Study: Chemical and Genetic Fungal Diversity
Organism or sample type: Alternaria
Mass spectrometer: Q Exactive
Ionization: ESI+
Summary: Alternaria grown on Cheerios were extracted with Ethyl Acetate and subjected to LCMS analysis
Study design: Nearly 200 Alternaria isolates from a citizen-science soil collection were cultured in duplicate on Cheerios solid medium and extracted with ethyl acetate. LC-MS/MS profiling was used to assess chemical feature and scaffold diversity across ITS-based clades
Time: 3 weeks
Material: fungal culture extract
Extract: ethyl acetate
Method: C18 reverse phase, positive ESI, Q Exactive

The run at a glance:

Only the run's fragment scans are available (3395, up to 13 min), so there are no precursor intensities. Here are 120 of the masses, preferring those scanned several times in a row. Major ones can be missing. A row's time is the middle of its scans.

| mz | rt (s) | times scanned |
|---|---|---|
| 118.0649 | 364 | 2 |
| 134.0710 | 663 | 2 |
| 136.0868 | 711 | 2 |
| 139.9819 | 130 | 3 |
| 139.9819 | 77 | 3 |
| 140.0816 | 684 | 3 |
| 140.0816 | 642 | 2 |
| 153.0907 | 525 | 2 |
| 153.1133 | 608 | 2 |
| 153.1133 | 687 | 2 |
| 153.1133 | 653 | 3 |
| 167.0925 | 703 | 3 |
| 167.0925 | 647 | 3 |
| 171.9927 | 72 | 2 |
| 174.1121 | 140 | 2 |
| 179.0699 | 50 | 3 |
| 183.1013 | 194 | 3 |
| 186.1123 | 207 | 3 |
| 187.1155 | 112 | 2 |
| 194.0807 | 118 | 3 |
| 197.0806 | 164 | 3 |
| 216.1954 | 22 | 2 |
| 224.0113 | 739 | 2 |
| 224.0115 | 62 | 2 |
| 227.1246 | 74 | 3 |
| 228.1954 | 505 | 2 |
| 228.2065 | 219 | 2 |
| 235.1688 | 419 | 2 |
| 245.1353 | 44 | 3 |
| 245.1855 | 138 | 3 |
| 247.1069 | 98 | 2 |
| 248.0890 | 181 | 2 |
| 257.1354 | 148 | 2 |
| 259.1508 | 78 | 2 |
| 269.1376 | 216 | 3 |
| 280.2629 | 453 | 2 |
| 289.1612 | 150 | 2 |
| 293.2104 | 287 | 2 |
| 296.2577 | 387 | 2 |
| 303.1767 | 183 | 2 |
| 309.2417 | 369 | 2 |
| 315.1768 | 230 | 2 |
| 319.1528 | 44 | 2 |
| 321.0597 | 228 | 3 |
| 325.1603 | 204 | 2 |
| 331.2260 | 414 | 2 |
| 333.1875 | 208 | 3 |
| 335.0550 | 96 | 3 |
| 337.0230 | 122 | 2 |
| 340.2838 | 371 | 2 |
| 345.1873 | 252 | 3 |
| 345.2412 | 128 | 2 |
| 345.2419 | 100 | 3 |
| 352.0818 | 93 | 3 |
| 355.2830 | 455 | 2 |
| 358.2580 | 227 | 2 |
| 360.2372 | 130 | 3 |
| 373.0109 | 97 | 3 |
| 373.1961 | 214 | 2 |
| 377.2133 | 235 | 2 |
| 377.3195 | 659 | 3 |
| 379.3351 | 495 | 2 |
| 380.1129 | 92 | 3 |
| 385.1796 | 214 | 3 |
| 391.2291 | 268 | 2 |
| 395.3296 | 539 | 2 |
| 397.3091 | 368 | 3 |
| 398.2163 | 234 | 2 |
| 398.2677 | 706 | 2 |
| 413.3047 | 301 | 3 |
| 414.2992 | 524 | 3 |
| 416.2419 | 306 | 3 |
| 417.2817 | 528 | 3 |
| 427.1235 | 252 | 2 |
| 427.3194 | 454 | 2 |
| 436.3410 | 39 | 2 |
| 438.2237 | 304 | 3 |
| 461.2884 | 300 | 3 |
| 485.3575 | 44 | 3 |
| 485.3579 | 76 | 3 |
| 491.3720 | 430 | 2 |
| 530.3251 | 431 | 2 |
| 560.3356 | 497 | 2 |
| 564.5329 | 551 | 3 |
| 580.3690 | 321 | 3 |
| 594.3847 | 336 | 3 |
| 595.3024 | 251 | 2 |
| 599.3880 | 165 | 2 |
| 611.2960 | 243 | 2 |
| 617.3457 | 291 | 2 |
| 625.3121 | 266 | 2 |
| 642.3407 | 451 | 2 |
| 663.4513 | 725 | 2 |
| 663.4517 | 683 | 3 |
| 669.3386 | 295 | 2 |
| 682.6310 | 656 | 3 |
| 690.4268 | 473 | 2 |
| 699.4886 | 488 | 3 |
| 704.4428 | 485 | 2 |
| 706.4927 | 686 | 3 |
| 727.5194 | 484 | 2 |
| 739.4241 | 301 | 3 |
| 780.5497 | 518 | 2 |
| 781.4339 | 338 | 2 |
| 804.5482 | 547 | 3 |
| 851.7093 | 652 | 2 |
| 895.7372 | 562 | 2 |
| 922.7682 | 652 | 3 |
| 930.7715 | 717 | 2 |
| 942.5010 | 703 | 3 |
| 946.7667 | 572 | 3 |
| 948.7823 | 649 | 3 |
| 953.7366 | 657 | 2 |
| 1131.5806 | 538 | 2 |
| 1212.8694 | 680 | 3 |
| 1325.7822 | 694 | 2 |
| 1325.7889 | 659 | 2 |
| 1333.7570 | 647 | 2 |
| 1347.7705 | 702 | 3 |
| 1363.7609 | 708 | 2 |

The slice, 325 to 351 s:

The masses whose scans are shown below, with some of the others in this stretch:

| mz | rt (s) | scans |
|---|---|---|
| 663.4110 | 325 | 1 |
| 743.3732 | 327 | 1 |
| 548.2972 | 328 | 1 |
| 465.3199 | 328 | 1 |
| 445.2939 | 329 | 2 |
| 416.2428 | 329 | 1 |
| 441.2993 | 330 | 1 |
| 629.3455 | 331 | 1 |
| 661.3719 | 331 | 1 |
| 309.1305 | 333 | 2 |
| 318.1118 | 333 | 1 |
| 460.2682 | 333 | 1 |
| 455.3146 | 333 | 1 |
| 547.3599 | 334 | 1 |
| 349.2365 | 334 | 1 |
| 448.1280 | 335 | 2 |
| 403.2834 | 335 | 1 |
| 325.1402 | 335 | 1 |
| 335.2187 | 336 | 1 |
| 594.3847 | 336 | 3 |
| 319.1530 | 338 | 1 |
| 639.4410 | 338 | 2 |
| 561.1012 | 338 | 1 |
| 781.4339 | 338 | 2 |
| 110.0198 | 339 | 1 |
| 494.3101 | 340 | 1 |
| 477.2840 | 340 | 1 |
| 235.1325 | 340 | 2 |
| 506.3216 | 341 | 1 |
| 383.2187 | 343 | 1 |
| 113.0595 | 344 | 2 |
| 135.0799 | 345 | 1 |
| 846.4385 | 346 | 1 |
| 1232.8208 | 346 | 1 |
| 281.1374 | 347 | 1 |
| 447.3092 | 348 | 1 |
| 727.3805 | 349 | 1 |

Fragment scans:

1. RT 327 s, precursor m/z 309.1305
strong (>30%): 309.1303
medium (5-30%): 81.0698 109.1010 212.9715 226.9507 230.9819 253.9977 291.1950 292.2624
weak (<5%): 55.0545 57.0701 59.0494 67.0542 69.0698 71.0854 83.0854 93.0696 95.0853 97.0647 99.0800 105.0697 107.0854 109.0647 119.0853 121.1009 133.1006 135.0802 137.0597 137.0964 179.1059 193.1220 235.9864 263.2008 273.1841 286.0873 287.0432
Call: Composition C14H22NaO6+; not identified further. Another ion of the same compound would help confirm this.

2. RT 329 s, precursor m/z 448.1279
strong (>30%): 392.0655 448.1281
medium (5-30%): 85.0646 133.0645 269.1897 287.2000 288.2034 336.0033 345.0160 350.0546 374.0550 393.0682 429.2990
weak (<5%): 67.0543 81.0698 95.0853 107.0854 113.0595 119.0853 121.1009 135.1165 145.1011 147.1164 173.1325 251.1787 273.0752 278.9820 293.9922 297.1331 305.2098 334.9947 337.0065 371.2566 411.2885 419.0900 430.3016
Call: Likely metal adduct ion.

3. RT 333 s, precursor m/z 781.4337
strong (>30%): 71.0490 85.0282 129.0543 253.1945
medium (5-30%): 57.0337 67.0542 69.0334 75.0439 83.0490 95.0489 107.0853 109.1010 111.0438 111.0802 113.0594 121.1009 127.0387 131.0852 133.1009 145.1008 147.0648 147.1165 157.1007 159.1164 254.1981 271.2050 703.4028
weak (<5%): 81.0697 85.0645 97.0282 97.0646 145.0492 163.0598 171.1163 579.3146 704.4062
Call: Likely formula C41H64O14 ([M+H]+, ion C41H65O14+). Class: Steroids and steroid derivatives.
Peak formulas, by exact mass:
  703.4028 C39H59O11+ (loss of C2H6O3)
  579.3146 C31H47O10+
  271.2050 C19H27O+
  253.1945 C19H25+
  163.0598 C6H11O5+
  159.1164 C12H15+
  157.1007 C12H13+
  147.1165 C11H15+
  147.0648 C6H11O4+
  145.1008 C11H13+
  145.0492 C6H9O4+
  133.1009 C10H13+
  131.0852 C10H11+
  129.0543 C6H9O3+
  127.0387 C6H7O3+
  121.1009 C9H13+
  113.0594 C6H9O2+
  111.0802 C7H11O+
  111.0438 C6H7O2+
  109.1010 C8H13+
  107.0853 C8H11+
  97.0646 C6H9O+
  97.0282 C5H5O2+
  95.0489 C6H7O+
  85.0645 C5H9O+
  85.0282 C4H5O2+
  83.0490 C5H7O+
  81.0697 C6H9+
  75.0439 C3H7O2+
  71.0490 C4H7O+
  69.0334 C4H5O+
  67.0542 C5H7+
  57.0337 C3H5O+

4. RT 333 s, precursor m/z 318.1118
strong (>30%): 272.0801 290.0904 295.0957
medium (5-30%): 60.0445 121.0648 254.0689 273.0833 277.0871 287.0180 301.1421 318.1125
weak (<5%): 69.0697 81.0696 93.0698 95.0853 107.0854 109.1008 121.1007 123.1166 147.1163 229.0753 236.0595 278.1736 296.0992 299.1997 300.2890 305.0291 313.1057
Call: Small ions: 121.0648 C8H9O+, 60.0445 C2H6NO+.

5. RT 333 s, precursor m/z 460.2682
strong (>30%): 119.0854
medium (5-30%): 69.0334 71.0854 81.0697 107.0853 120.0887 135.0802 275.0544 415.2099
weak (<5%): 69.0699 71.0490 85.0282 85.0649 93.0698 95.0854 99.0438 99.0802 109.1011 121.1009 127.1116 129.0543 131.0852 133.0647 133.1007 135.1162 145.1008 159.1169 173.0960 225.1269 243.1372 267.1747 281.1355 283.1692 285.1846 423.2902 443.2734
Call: Composition C26H38NO6+; not identified further. A better scan would help confirm this.
Peak formulas, by exact mass:
  415.2099 C24H31O6+ (loss of C2H7N)
  275.0544 C14H11O6+
  135.0802 C9H11O+
  119.0854 C9H11+
  109.1011 C8H13+
  107.0853 C8H11+
  95.0854 C7H11+
  81.0697 C6H9+
  71.0854 C5H11+
  69.0334 C4H5O+

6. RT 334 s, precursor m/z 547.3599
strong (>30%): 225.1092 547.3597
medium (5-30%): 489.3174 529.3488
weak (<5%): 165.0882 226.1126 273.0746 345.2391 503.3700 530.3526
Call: Likely formula C30H52O7 ([M+Na]+, ion C30H52NaO7+).
Peak formulas, by exact mass:
  547.3597 C30H52NaO7+ precursor
  529.3488 C30H50NaO6+ (loss of H2O)
  489.3174 C27H46NaO6+ (loss of C3H6O)
  225.1092 C10H18NaO4+

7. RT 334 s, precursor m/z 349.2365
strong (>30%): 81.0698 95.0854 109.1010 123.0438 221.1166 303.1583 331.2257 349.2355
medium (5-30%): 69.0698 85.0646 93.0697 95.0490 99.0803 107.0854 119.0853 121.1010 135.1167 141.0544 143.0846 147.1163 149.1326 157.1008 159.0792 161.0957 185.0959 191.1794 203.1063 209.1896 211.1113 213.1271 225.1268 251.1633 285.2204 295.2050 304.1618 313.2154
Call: Likely formula C21H32O4 ([M+H]+, ion C21H33O4+).
Peak formulas, by exact mass:
  349.2355 C21H33O4+ precursor
  331.2257 C21H31O3+ (loss of H2O)
  313.2154 C21H29O2+ (loss of 2 H2O)
  295.2050 C21H27O+ (loss of 3 H2O)
  285.2204 C20H29O+ (loss of CH2O2 + H2O)
  251.1633 C15H23O3+ (loss of C6H10O)
  221.1166 C13H17O3+
  209.1896 C14H25O+
  203.1063 C13H15O2+
  191.1794 C14H23+
  185.0959 C13H13O+
  161.0957 C11H13O+
  159.0792 C11H11O+
  157.1008 C12H13+
  149.1326 C11H17+
  147.1163 C11H15+
  143.0846 C11H11+
  141.0544 C7H9O3+
  135.1167 C10H15+
  123.0438 C7H7O2+
  121.1010 C9H13+
  119.0853 C9H11+
  109.1010 C8H13+
  107.0854 C8H11+
  99.0803 C6H11O+
  95.0854 C7H11+
  95.0490 C6H7O+
  93.0697 C7H9+
  85.0646 C5H9O+
  81.0698 C6H9+
  69.0698 C5H9+

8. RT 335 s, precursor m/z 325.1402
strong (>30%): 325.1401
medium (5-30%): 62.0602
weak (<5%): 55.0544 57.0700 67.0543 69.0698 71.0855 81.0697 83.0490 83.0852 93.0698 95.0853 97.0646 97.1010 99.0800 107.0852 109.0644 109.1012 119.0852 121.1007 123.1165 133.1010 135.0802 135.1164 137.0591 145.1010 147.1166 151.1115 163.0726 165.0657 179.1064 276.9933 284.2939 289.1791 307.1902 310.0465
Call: Composition C18H22NaO4+; not identified further. Another ion of the same compound would help confirm this.

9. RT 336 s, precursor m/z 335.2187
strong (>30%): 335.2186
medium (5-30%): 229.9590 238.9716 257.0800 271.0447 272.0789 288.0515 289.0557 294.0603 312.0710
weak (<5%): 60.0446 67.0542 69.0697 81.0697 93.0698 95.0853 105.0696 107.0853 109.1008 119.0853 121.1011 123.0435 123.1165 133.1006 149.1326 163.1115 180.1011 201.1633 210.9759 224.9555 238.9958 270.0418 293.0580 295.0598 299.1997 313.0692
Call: Likely formula C18H32O4 ([M+Na]+, ion C18H32NaO4+).

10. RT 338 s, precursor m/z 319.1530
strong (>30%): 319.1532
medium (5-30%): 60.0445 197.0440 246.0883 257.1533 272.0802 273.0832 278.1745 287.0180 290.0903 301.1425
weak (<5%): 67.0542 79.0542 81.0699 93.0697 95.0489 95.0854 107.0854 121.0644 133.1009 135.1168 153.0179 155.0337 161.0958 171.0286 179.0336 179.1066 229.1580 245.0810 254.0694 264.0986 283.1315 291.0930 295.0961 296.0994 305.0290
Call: Likely formula C18H22O5 ([M+H]+, ion C18H23O5+).
Peak formulas, by exact mass:
  319.1532 C18H23O5+ precursor
  301.1425 C18H21O4+ (loss of H2O)
  283.1315 C18H19O3+ (loss of 2 H2O)
  264.0986 C14H16O5+•
  257.1533 C17H21O2+ (loss of CH2O3)
  246.0883 C14H14O4+•
  245.0810 C14H13O4+ (loss of C4H10O)
  229.1580 C16H21O+ (loss of C2H2O4)
  197.0440 C9H9O5+
  179.1066 C11H15O2+
  179.0336 C9H7O4+
  171.0286 C7H7O5+
  161.0958 C11H13O+
  155.0337 C7H7O4+
  153.0179 C7H5O4+
  135.1168 C10H15+
  133.1009 C10H13+
  121.0644 C8H9O+
  107.0854 C8H11+
  95.0854 C7H11+
  95.0489 C6H7O+
  93.0697 C7H9+
  81.0699 C6H9+
  79.0542 C6H7+
  67.0542 C5H7+

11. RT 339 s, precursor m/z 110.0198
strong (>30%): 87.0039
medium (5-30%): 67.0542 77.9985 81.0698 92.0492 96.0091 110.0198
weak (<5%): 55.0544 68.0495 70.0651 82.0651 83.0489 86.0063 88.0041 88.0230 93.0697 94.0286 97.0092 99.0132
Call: Unknown.

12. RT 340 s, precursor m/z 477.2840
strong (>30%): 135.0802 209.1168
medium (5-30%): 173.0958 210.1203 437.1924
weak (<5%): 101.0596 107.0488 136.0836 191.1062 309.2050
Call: [M+H]+ of C27H40O7, probably CCCCOCCOCC(O)COc1ccc(C(C)(C)c2ccc(OCC(O)CO)cc2)cc1. Class: Benzene and substituted derivatives.
Possible structures for C27H40O7 [M+H]+ (probability):
  CCCCOCCOCC(O)COc1ccc(C(C)(C)c2ccc(OCC(O)CO)cc2)cc1 (0.74)
  something else (0.26)
Peak formulas, by exact mass:
  209.1168 C12H17O3+
  173.0958 C12H13O+
  135.0802 C9H11O+

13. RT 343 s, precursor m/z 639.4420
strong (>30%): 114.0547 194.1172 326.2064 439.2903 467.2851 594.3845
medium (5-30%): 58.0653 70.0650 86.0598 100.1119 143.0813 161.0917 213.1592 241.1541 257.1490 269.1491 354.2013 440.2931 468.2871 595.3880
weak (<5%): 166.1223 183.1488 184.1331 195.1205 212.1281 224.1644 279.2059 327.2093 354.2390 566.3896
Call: Tentatively Homodestcardin, CCC(C)C1NC(=O)C2C(C)CCN2C(=O)C(CC(C)C)OC(=O)CCNC(=O)C(C)N(C)C(=O)C(C(C)CC)N(C)C1=O or a related isomer (C32H55N5O7, [M+NH4]+).
Peak formulas, by exact mass:
  594.3845 C30H52N5O7+ (loss of C2H7N)
  566.3896 C29H52N5O6+ (loss of C3H7NO)
  467.2851 C23H39N4O6+
  439.2903 C22H39N4O5+
  354.2013 C17H28N3O5+
  326.2064 C16H28N3O4+
  279.2059 C16H27N2O2+
  269.1491 C13H21N2O4+
  257.1490 C12H21N2O4+
  241.1541 C12H21N2O3+
  213.1592 C11H21N2O2+
  212.1281 C11H18NO3+
  194.1172 C11H16NO2+
  184.1331 C10H18NO2+
  183.1488 C10H19N2O+
  166.1223 C10H16NO+
  161.0917 C6H13N2O3+
  143.0813 C6H11N2O2+
  114.0547 C5H8NO2+
  100.1119 C6H14N+
  86.0598 C4H8NO+
  70.0650 C4H8N+
  58.0653 C3H8N+

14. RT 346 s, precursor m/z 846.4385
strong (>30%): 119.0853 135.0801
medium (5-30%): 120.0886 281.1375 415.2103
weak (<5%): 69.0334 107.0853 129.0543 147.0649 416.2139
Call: Tentatively Dimethyldibenzylidene sorbitol, Cc1ccc(C2OC3COC(c4ccc(C)c(C)c4)OC3C(C(O)CO)O2)cc1C or a related isomer (C24H30O6, [2M+NH4]+). Another ion of the same compound would help confirm this.
Peak formulas, by exact mass:
  415.2103 C24H31O6+
  281.1375 C15H21O5+
  135.0801 C9H11O+
  119.0853 C9H11+
  107.0853 C8H11+
  69.0334 C4H5O+

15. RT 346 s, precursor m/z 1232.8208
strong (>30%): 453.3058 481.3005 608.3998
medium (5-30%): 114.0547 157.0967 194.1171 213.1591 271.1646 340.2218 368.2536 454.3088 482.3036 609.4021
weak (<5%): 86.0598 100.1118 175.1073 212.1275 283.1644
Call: Likely formula C31H53N5O7 ([2M+NH4]+, ion C62H110N11O14+). Another ion of the same compound would help confirm this.
Peak formulas, by exact mass:
  368.2536 C19H34N3O4+
  340.2218 C17H30N3O4+
  271.1646 C13H23N2O4+
  213.1591 C11H21N2O2+
  194.1171 C11H16NO2+
  175.1073 C7H15N2O3+
  157.0967 C7H13N2O2+
  114.0547 C5H8NO2+
  100.1118 C6H14N+
  86.0598 C4H8NO+

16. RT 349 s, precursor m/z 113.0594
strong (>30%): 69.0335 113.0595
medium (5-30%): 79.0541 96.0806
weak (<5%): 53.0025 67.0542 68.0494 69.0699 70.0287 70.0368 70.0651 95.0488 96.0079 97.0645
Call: [M+H-H2O]+ of C6H10O3; best candidate, uncertain: (Hydroxyethyl)methacrylate, C=C(C)C(=O)OCCO.
Possible structures for C6H10O3 [M+H-H2O]+ (probability):
  (Hydroxyethyl)methacrylate, C=C(C)C(=O)OCCO (0.67)
  something else (0.33)
Peak formulas, by exact mass:
  113.0595 C6H9O2+ precursor
  69.0699 C5H9+ (loss of CO2)
  69.0335 C4H5O+ (loss of C2H4O)
  67.0542 C5H7+ (loss of CH2O2)

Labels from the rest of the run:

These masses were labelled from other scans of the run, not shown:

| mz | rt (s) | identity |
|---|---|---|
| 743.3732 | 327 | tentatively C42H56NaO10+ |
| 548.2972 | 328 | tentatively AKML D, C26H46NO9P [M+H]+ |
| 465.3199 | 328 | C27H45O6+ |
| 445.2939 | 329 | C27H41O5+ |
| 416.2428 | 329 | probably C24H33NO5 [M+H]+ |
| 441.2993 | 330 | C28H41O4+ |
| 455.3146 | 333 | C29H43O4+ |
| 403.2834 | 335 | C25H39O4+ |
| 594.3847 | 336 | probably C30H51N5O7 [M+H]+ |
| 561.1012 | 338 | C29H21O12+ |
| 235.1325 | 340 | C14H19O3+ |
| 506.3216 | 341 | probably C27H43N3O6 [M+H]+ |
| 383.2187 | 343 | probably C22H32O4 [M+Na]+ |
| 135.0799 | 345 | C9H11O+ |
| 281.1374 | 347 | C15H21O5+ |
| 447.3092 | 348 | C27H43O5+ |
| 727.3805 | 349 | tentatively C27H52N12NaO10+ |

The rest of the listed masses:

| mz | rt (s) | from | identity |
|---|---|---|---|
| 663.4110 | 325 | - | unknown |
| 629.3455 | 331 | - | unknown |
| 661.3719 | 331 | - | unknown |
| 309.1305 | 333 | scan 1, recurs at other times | probably C14H22NaO6+ (perhaps background, or a peak's tail) |
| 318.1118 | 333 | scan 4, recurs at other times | unknown (perhaps background, or a peak's tail) |
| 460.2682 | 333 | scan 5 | probably C26H38NO6+ |
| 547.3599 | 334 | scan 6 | probably C30H52O7 [M+Na]+ |
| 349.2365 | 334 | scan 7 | probably C21H32O4 [M+H]+ |
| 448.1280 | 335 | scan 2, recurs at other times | probably a metal adduct ion (perhaps background, or a peak's tail) |
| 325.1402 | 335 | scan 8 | probably C18H22NaO4+ |
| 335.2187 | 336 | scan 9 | probably C18H32O4 [M+Na]+ |
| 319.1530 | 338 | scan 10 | probably C18H22O5 [M+H]+ |
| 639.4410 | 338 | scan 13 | tentatively Homodestcardin or an isomer, C32H55N5O7 [M+NH4]+ |
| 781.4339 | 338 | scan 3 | probably C41H64O14 [M+H]+ |
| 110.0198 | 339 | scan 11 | unknown |
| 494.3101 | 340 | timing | probably [M+NH4]+ of the molecule that gives 477.2840 (C27H40O7), usually a lab contaminant |
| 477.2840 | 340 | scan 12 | likely CCCCOCCOCC(O)COc1ccc(C(C)(C)c2ccc(OCC(O)CO)cc2)cc1, C27H40O7 [M+H]+, usually a lab contaminant |
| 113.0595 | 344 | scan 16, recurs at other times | tentatively (Hydroxyethyl)methacrylate, C6H10O3 [M+H-H2O]+, usually a lab contaminant (perhaps background, or a peak's tail) |
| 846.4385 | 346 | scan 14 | tentatively Dimethyldibenzylidene sorbitol or an isomer, C24H30O6 [2M+NH4]+ |
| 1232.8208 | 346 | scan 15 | probably C31H53N5O7 [2M+NH4]+ |

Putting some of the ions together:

- At 340 s, 2 masses probably come from one molecule, likely CCCCOCCOCC(O)COc1ccc(C(C)(C)c2ccc(OCC(O)CO)cc2)cc1 (C27H40O7), usually a lab contaminant: 477.2840 [M+H]+ and 494.3101 [M+NH4]+.